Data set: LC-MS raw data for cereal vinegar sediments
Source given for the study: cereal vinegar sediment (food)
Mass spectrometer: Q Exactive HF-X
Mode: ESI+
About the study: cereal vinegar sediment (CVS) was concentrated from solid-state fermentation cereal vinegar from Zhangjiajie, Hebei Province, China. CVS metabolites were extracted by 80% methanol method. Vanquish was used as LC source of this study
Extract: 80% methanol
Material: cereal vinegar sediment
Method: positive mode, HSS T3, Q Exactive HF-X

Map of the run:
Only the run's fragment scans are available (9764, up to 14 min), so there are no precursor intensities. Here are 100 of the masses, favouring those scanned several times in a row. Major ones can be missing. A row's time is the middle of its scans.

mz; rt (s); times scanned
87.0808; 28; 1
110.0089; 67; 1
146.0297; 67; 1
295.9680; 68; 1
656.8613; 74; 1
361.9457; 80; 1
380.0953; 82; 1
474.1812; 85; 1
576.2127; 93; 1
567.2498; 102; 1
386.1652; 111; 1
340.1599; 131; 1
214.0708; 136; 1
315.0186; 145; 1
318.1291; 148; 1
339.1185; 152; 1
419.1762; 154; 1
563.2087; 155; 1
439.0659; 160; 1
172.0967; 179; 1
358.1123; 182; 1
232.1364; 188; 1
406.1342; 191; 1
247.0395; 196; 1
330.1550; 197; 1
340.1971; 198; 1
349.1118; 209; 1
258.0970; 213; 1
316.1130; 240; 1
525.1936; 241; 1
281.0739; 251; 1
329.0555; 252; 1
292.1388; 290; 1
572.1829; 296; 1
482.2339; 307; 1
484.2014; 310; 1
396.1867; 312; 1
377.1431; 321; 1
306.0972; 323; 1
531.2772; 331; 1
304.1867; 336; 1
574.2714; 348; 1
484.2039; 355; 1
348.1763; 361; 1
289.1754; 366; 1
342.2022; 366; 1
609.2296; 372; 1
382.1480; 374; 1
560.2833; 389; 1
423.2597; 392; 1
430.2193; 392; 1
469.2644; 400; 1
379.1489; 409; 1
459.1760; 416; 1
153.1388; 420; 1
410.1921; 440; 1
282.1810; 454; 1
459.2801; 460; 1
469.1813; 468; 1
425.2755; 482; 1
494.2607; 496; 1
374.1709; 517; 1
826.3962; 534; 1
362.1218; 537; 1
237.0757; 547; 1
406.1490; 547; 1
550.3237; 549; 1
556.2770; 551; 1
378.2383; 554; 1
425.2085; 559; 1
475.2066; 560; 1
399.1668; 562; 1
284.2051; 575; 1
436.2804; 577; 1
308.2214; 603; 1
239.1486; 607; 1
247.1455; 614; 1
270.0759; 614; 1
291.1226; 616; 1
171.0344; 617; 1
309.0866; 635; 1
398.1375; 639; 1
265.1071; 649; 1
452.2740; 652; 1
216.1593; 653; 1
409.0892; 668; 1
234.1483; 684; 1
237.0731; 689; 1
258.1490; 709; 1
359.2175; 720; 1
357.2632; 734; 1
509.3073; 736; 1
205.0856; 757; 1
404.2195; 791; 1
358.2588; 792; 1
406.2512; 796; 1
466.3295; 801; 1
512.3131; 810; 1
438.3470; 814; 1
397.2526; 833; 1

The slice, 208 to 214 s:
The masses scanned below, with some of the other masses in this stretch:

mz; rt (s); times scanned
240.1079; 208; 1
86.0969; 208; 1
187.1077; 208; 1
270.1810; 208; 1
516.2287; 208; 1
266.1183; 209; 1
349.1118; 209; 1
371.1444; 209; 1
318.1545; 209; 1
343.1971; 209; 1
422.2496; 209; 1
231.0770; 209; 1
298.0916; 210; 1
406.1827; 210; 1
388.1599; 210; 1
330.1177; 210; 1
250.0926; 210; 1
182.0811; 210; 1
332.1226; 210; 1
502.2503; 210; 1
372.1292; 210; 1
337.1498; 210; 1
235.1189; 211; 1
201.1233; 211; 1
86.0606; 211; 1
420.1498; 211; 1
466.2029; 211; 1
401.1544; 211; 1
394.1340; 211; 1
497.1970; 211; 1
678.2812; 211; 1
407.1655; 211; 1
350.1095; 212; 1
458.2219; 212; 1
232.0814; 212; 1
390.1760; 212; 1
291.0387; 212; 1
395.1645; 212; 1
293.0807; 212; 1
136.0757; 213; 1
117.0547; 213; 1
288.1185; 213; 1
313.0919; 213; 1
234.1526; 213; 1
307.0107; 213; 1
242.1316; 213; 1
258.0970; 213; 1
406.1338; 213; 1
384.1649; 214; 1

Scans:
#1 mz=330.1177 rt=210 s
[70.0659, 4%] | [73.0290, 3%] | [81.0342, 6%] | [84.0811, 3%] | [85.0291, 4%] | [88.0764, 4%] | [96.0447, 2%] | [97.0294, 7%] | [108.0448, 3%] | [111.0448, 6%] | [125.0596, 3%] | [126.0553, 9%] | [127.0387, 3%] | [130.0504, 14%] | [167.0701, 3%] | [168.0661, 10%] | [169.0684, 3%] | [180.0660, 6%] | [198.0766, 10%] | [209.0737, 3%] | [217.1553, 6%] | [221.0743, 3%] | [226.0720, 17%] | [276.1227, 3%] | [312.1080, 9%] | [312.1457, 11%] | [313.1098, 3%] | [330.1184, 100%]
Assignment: Losses from the precursor: H2O to 312.1080, C5H8O4 to 198.0766, C6H10O5 to 168.0661, C8H13NO5 to 127.0387. Fragments with one fitting formula: 168.0661 C8H10NO3+, 130.0504 C5H8NO3+, 126.0553 C6H8NO2+, 111.0448 C6H7O2+, 108.0448 C6H6NO+, 97.0294 C5H5O2+, 96.0447 C5H6NO+, 88.0764 C4H10NO+, 85.0291 C4H5O2+, 84.0811 C5H10N+, 81.0342 C5H5O+, 73.0290 C3H5O2+, 70.0659 C4H8N+. No formula scored well. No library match.

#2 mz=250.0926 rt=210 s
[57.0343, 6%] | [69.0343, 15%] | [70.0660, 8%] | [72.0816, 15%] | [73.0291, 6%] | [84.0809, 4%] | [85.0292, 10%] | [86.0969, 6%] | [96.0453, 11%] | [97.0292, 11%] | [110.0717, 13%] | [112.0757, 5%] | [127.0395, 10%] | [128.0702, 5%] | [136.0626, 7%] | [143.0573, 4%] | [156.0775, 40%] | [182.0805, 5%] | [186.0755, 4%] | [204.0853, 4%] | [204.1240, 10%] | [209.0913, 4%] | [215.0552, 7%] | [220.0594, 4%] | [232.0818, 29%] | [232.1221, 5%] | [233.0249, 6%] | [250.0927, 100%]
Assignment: Fragments with one fitting formula: 156.0775 C6H10N3O2+, 136.0626 C5H6N5+, 127.0395 C6H7O3+, 110.0717 C5H8N3+, 97.0292 C5H5O2+, 96.0453 C5H6NO+, 86.0969 C5H12N+, 85.0292 C4H5O2+, 84.0809 C5H10N+, 73.0291 C3H5O2+, 72.0816 C4H10N+, 70.0660 C4H8N+, 69.0343 C4H5O+, 57.0343 C3H5O+. No formula scored well. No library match.

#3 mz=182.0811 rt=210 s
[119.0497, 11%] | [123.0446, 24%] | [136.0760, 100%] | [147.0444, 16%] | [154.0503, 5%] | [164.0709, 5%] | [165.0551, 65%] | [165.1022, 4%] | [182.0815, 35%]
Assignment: Putatively Tyrosine (C9H11NO3, [M+H]+): c1(O)ccc(CC(N)C(=O)O)cc1. (Organic acids and derivatives > Carboxylic acids and derivatives).
Peaks: 182.0815 = C9H12NO3+ precursor | 165.0551 = C9H9O3+ loss of NH3 | 147.0444 = C9H7O2+ loss of H2O + NH3 | 136.0760 = C8H10NO+ loss of CH2O2 | 123.0446 = C7H7O2+ loss of C2H5NO | 119.0497 = C8H7O+ loss of CH5NO2

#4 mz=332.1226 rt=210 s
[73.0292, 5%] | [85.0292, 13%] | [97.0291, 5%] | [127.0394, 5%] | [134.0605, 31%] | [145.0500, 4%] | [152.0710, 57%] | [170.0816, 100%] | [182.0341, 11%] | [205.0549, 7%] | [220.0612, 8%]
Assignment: Fragments with one fitting formula: 170.0816 C8H12NO3+, 152.0710 C8H10NO2+, 85.0292 C4H5O2+, 73.0292 C3H5O2+. No formula scored well. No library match.

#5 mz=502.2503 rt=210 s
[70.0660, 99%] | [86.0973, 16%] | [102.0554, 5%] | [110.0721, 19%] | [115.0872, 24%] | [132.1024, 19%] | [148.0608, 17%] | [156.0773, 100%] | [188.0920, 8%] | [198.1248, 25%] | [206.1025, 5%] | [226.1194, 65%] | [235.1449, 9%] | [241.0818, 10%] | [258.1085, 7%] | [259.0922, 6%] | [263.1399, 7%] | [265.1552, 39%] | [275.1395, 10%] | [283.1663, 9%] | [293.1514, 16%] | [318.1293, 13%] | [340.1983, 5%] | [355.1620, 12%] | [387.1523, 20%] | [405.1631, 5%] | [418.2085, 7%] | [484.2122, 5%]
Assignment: Likely formula C21H35N5O9 ([M+H]+, ion C21H36N5O9+).
Peaks: 418.2085 = C19H32NO9+ loss of C2H4N4 | 405.1631 = C15H25N4O9+ loss of C6H11N | 387.1523 = C15H23N4O8+ loss of C6H13NO | 355.1620 = C15H23N4O6+ loss of C6H13NO3 | 293.1514 = C15H21N2O4+ | 283.1663 = C14H23N2O4+ | 275.1395 = C15H19N2O3+ | 265.1552 = C14H21N2O3+ | 263.1399 = C14H19N2O3+ | 235.1449 = C13H19N2O2+ | 226.1194 = C10H16N3O3+ | 206.1025 = C8H16NO5+ | 198.1248 = C9H16N3O2+ | 188.0920 = C8H14NO4+ | 156.0773 = C6H10N3O2+ | 148.0608 = C5H10NO4+ | 132.1024 = C6H14NO2+ | 115.0872 = C5H11N2O+ | 110.0721 = C5H8N3+ | 102.0554 = C4H8NO2+ | 86.0973 = C5H12N+ | 70.0660 = C4H8N+

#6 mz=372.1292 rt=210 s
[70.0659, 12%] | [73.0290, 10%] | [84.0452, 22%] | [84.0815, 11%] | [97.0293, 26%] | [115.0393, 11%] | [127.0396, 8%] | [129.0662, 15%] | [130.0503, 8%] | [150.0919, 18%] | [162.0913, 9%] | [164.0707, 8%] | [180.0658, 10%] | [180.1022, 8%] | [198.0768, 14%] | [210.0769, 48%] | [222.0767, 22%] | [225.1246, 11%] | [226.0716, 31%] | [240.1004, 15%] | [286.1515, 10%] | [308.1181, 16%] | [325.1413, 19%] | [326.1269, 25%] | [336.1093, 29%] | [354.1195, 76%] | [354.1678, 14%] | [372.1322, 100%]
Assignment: Ion formula C16H22NO9+; adduct and structure open.
Peaks: 372.1322 = C16H22NO9+ precursor | 354.1195 = C16H20NO8+ loss of H2O | 336.1093 = C16H18NO7+ loss of 2 H2O | 240.1004 = C12H16O5+• | 226.0716 = C10H12NO5+ loss of C6H10O4 | 222.0767 = C11H12NO4+ loss of C5H10O5 | 210.0769 = C10H12NO4+ loss of C6H10O5 | 198.0768 = C9H12NO4+ loss of C7H10O5 | 180.1022 = C10H14NO2+ loss of C6H8O7 | 180.0658 = C9H10NO3+ loss of C7H12O6 | 164.0707 = C9H10NO2+ | 162.0913 = C10H12NO+ | 150.0919 = C9H12NO+ | 130.0503 = C5H8NO3+ | 127.0396 = C6H7O3+ | 115.0393 = C5H7O3+ | 97.0293 = C5H5O2+ | 84.0815 = C5H10N+ | 84.0452 = C4H6NO+ | 73.0290 = C3H5O2+ | 70.0659 = C4H8N+

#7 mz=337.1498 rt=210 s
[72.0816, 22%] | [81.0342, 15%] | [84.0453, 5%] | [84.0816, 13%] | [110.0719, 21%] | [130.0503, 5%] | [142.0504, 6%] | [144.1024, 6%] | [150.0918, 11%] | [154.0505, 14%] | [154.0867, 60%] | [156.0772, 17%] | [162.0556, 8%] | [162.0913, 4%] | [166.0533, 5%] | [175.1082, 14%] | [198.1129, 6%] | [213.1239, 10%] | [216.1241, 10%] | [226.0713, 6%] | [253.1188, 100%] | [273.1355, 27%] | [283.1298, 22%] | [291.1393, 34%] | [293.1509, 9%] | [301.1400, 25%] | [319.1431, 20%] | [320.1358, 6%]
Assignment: Losses from the precursor: CH2O2 + H2O to 273.1355. Fragments with one fitting formula: 156.0772 C6H10N3O2+, 154.0867 C8H12NO2+, 154.0505 C7H8NO3+, 150.0918 C9H12NO+, 144.1024 C7H14NO2+, 142.0504 C6H8NO3+, 130.0503 C5H8NO3+, 110.0719 C5H8N3+, 84.0816 C5H10N+, 81.0342 C5H5O+, 72.0816 C4H10N+. No formula scored well. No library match.

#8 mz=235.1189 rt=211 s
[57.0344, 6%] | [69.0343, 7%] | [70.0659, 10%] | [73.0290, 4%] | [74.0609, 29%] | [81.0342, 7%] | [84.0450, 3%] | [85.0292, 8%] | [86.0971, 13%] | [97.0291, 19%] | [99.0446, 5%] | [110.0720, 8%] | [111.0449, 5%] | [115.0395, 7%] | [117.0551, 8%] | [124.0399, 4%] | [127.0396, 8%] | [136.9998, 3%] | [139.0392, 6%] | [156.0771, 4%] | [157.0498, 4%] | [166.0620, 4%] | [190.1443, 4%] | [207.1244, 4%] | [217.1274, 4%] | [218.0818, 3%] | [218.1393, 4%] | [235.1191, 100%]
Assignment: Best ion formula, uncertain: C11H15N4O2+. The call may need more than this one scan.
Peaks: 235.1191 = C11H15N4O2+ precursor | 207.1244 = C10H15N4O+ loss of CO | 166.0620 = C7H8N3O2+ loss of C4H7N | 156.0771 = C6H10N3O2+ loss of C5H5N | 139.0392 = C5H5N3O2+• | 124.0399 = C6H6NO2+ loss of C5H9N3 | 111.0449 = C6H7O2+ loss of C5H8N4 | 110.0720 = C5H8N3+ loss of C6H7NO2 | 99.0446 = C5H7O2+ loss of C6H8N4 | 97.0291 = C5H5O2+ loss of C6H10N4 | 86.0971 = C5H12N+ loss of C6H3N3O2 | 85.0292 = C4H5O2+ loss of C7H10N4 | 84.0450 = C4H6NO+ loss of C7H9N3O | 81.0342 = C5H5O+ loss of C6H10N4O | 74.0609 = C3H8NO+ loss of C8H7N3O | 73.0290 = C3H5O2+ loss of C8H10N4 | 70.0659 = C4H8N+ loss of C7H7N3O2 | 69.0343 = C4H5O+ loss of C7H10N4O | 57.0344 = C3H5O+ loss of C8H10N4O
Chance of each structure for C11H14N4O2 [M+H]+: Cyclo(his-pro), O=C1C(Cc2cnc[nH]2)N=C(O)C2CCCN12: 48% | other: 52%

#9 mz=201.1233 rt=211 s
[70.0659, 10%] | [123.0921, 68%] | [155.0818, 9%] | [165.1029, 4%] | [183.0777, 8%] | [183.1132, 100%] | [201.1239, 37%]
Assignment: Ion formula C9H17N2O3+; adduct and structure open.
Peaks: 201.1239 = C9H17N2O3+ precursor | 183.1132 = C9H15N2O2+ loss of H2O | 165.1029 = C9H13N2O+ loss of 2 H2O | 155.0818 = C7H11N2O2+ loss of C2H6O | 123.0921 = C7H11N2+ loss of C2H6O3 | 70.0659 = C4H8N+ loss of C5H9NO3

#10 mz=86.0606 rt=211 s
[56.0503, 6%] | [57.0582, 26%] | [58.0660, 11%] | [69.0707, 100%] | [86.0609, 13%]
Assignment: Losses from the precursor: CO to 58.0660. Fragments with one fitting formula: 58.0660 C3H8N+, 56.0503 C3H6N+. No formula scored well. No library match.

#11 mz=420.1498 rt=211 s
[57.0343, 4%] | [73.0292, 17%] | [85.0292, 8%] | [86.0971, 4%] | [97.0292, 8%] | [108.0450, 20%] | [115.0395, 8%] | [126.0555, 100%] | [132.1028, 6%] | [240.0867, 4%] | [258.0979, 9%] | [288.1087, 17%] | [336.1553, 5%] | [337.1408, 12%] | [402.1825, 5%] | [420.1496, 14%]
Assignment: Likely formula C17H25NO11 ([M+H]+, ion C17H26NO11+).
Peaks: 420.1496 = C17H26NO11+ precursor | 288.1087 = C12H18NO7+ loss of C5H8O4 | 258.0979 = C11H16NO6+ loss of C6H10O5 | 132.1028 = C6H14NO2+ | 126.0555 = C6H8NO2+ | 115.0395 = C5H7O3+ | 108.0450 = C6H6NO+ | 97.0292 = C5H5O2+ | 86.0971 = C5H12N+ | 85.0292 = C4H5O2+ | 73.0292 = C3H5O2+ | 57.0343 = C3H5O+

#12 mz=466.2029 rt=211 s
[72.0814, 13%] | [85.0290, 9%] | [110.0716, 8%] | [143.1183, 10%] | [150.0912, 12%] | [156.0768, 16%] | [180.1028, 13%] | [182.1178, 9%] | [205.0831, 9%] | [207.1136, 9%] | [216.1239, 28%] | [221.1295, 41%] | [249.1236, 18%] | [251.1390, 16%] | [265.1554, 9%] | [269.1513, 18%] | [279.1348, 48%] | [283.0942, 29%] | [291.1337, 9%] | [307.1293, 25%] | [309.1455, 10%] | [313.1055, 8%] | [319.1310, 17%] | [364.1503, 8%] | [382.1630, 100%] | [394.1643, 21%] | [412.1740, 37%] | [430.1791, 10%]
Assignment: Losses from the precursor: 3 H2O to 412.1740. Fragments with one fitting formula: 143.1183 C7H15N2O+, 110.0716 C5H8N3+, 85.0290 C4H5O2+, 72.0814 C4H10N+. No formula scored well. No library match.

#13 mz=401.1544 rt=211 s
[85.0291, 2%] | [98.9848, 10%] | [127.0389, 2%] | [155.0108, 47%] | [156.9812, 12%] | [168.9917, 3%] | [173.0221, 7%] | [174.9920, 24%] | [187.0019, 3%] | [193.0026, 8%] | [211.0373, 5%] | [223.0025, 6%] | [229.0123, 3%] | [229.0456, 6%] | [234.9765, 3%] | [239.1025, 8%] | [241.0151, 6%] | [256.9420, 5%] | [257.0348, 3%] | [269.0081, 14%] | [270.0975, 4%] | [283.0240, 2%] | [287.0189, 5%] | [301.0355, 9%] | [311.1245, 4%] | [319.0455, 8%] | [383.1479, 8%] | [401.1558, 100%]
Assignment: Losses from the precursor: C6H10O5 to 239.1025. Fragments with one fitting formula: 85.0291 C4H5O2+. No formula scored well. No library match.

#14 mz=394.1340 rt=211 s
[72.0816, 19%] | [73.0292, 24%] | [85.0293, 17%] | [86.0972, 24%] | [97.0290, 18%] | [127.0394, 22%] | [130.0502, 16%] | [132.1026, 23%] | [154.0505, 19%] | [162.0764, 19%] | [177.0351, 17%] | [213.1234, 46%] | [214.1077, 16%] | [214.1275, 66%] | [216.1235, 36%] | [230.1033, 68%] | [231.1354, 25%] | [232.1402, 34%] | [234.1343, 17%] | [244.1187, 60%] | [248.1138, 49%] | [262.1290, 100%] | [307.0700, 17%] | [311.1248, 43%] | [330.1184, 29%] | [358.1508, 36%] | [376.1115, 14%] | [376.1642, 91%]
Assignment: Best ion formula, uncertain: C15H24NO11+.
Peaks: 307.0700 = C14H13NO7+• | 262.1290 = C11H20NO6+ loss of C4H4O5 | 248.1138 = C10H18NO6+ loss of C5H6O5 | 244.1187 = C11H18NO5+ loss of C4H6O6 | 234.1343 = C10H20NO5+ loss of C5H4O6 | 230.1033 = C10H16NO5+ loss of C5H8O6 | 216.1235 = C10H18NO4+ loss of C5H6O7 | 214.1077 = C10H16NO4+ loss of C5H8O7 | 162.0764 = C6H12NO4+ | 154.0505 = C7H8NO3+ | 132.1026 = C6H14NO2+ | 130.0502 = C5H8NO3+ | 127.0394 = C6H7O3+ | 97.0290 = C5H5O2+ | 86.0972 = C5H12N+ | 85.0293 = C4H5O2+ | 73.0292 = C3H5O2+ | 72.0816 = C4H10N+

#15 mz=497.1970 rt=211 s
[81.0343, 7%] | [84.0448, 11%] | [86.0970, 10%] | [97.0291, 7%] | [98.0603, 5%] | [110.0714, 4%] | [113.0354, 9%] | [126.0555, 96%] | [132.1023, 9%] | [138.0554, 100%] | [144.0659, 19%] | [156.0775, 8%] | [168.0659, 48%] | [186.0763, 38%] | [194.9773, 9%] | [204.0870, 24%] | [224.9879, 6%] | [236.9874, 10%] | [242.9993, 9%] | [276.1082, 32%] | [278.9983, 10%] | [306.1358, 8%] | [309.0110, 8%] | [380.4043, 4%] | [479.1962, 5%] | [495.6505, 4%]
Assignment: Likely (NAG)(NAM)-None, CC(=O)NC1C(OC2C(CO)OC(O)C(NC(C)=O)C2OC(C)C(=O)O)OC(CO)C(O)C1O or a close isomer (C19H32N2O13, [M+H]+). Likely class: Organooxygen compounds.
Peaks: 309.0110 = C9H9O12+ loss of C10H24N2O | 306.1358 = C16H20NO5+ | 276.1082 = C11H18NO7+ | 204.0870 = C8H14NO5+ | 186.0763 = C8H12NO4+ | 168.0659 = C8H10NO3+ | 144.0659 = C6H10NO3+ | 138.0554 = C7H8NO2+ | 132.1023 = C6H14NO2+ | 126.0555 = C6H8NO2+ | 113.0354 = C4H5N2O2+ | 98.0603 = C5H8NO+ | 97.0291 = C5H5O2+ | 86.0970 = C5H12N+ | 84.0448 = C4H6NO+ | 81.0343 = C5H5O+
Chance of each structure for C19H32N2O13 [M+H]+: (NAG)(NAM)-None, CC(=O)NC1C(OC2C(CO)OC(O)C(NC(C)=O)C2OC(C)C(=O)O)OC(CO)C(O)C1O: 16% | beta-MurNAc-(1->4)-GlcpNAc, CC(=O)NC1C(O)OC(CO)C(OC2OC(CO)C(O)C(OC(C)C(=O)O)C2NC(C)=O)C1O: 15% | other: 69%

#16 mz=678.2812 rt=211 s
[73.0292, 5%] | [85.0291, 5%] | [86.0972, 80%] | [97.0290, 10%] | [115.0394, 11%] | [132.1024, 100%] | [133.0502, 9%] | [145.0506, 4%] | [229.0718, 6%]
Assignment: Fragments with one fitting formula: 133.0502 C5H9O4+, 132.1024 C6H14NO2+, 115.0394 C5H7O3+, 97.0290 C5H5O2+, 86.0972 C5H12N+, 85.0291 C4H5O2+, 73.0292 C3H5O2+. No formula scored well. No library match.

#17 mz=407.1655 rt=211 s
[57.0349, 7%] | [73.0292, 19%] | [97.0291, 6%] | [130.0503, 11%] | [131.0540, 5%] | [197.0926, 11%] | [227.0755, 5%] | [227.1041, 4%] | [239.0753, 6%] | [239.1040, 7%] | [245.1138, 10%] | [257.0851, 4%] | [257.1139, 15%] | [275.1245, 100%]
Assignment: Likely formula C16H26N2O10 ([M+H]+, ion C16H27N2O10+).
Peaks: 275.1245 = C11H19N2O6+ loss of C5H8O4 | 257.1139 = C11H17N2O5+ loss of C5H10O5 | 245.1138 = C10H17N2O5+ loss of C6H10O5 | 239.1040 = C11H15N2O4+ loss of C5H12O6 | 227.1041 = C10H15N2O4+ loss of C6H12O6 | 197.0926 = C9H13N2O3+ | 130.0503 = C5H8NO3+ | 97.0291 = C5H5O2+ | 73.0292 = C3H5O2+

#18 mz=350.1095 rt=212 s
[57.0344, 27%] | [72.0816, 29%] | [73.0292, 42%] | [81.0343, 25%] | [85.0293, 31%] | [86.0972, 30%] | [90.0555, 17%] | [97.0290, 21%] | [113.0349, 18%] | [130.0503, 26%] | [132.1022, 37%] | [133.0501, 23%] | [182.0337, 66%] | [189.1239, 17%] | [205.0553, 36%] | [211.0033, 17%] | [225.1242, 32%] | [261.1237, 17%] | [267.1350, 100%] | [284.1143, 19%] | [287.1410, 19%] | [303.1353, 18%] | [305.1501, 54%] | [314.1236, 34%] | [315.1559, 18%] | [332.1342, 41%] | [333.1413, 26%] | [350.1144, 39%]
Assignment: Fragments with one fitting formula: 133.0501 C5H9O4+, 132.1022 C6H14NO2+, 130.0503 C5H8NO3+, 113.0349 C4H5N2O2+, 97.0290 C5H5O2+, 90.0555 C3H8NO2+, 86.0972 C5H12N+, 85.0293 C4H5O2+, 81.0343 C5H5O+, 73.0292 C3H5O2+, 72.0816 C4H10N+. No formula scored well. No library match.

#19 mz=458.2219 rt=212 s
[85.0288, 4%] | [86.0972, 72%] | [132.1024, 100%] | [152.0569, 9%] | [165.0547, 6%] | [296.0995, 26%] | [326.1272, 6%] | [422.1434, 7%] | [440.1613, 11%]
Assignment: Fragments with one fitting formula: 132.1024 C6H14NO2+, 86.0972 C5H12N+. No formula scored well. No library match.

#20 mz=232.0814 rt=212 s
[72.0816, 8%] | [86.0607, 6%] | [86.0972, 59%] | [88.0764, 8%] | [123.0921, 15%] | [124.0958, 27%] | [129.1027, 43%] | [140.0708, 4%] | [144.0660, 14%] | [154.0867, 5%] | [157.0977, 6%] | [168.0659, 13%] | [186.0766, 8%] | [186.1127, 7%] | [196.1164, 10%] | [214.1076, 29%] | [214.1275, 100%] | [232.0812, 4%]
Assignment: Best ion formula, uncertain: C9H14NO6+. Some main peaks are unassigned, so the spectrum may be mixed.

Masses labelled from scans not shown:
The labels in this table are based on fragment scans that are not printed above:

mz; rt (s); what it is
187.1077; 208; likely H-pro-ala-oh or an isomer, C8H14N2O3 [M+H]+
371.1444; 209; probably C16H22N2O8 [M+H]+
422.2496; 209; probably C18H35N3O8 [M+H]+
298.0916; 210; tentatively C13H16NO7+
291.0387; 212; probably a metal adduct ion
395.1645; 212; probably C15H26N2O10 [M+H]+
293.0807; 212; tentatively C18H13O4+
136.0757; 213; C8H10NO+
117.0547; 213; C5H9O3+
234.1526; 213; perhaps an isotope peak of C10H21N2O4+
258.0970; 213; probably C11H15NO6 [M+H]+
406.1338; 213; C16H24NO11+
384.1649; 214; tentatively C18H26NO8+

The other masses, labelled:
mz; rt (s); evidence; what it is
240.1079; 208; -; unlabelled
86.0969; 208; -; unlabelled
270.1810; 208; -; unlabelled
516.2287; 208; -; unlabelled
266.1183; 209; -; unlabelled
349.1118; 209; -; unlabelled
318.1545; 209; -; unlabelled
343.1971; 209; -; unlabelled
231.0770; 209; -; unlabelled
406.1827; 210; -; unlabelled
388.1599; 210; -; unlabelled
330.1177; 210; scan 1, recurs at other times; unlabelled (perhaps background, or a peak's tail)
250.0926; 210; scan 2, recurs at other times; unlabelled (perhaps background, or a peak's tail)
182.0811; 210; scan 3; putatively Tyrosine, C9H11NO3 [M+H]+
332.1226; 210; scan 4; unlabelled
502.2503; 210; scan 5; probably C21H35N5O9 [M+H]+
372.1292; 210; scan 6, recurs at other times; C16H22NO9+ (perhaps background, or a peak's tail)
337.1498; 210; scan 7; unlabelled
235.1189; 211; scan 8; tentatively C11H15N4O2+
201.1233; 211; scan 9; C9H17N2O3+
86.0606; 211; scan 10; unlabelled
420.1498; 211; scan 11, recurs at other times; probably C17H25NO11 [M+H]+ (perhaps background, or a peak's tail)
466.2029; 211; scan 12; unlabelled
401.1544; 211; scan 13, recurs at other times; unlabelled (perhaps background, or a peak's tail)
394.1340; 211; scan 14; tentatively C15H24NO11+
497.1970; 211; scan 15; likely (NAG)(NAM)-None or an isomer, C19H32N2O13 [M+H]+
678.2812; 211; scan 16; unlabelled
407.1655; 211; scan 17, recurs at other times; probably C16H26N2O10 [M+H]+ (perhaps background, or a peak's tail)
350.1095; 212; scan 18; unlabelled
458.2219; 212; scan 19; unlabelled
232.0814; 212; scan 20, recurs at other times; tentatively C9H14NO6+ (the spectrum may be mixed) (perhaps background, or a peak's tail)
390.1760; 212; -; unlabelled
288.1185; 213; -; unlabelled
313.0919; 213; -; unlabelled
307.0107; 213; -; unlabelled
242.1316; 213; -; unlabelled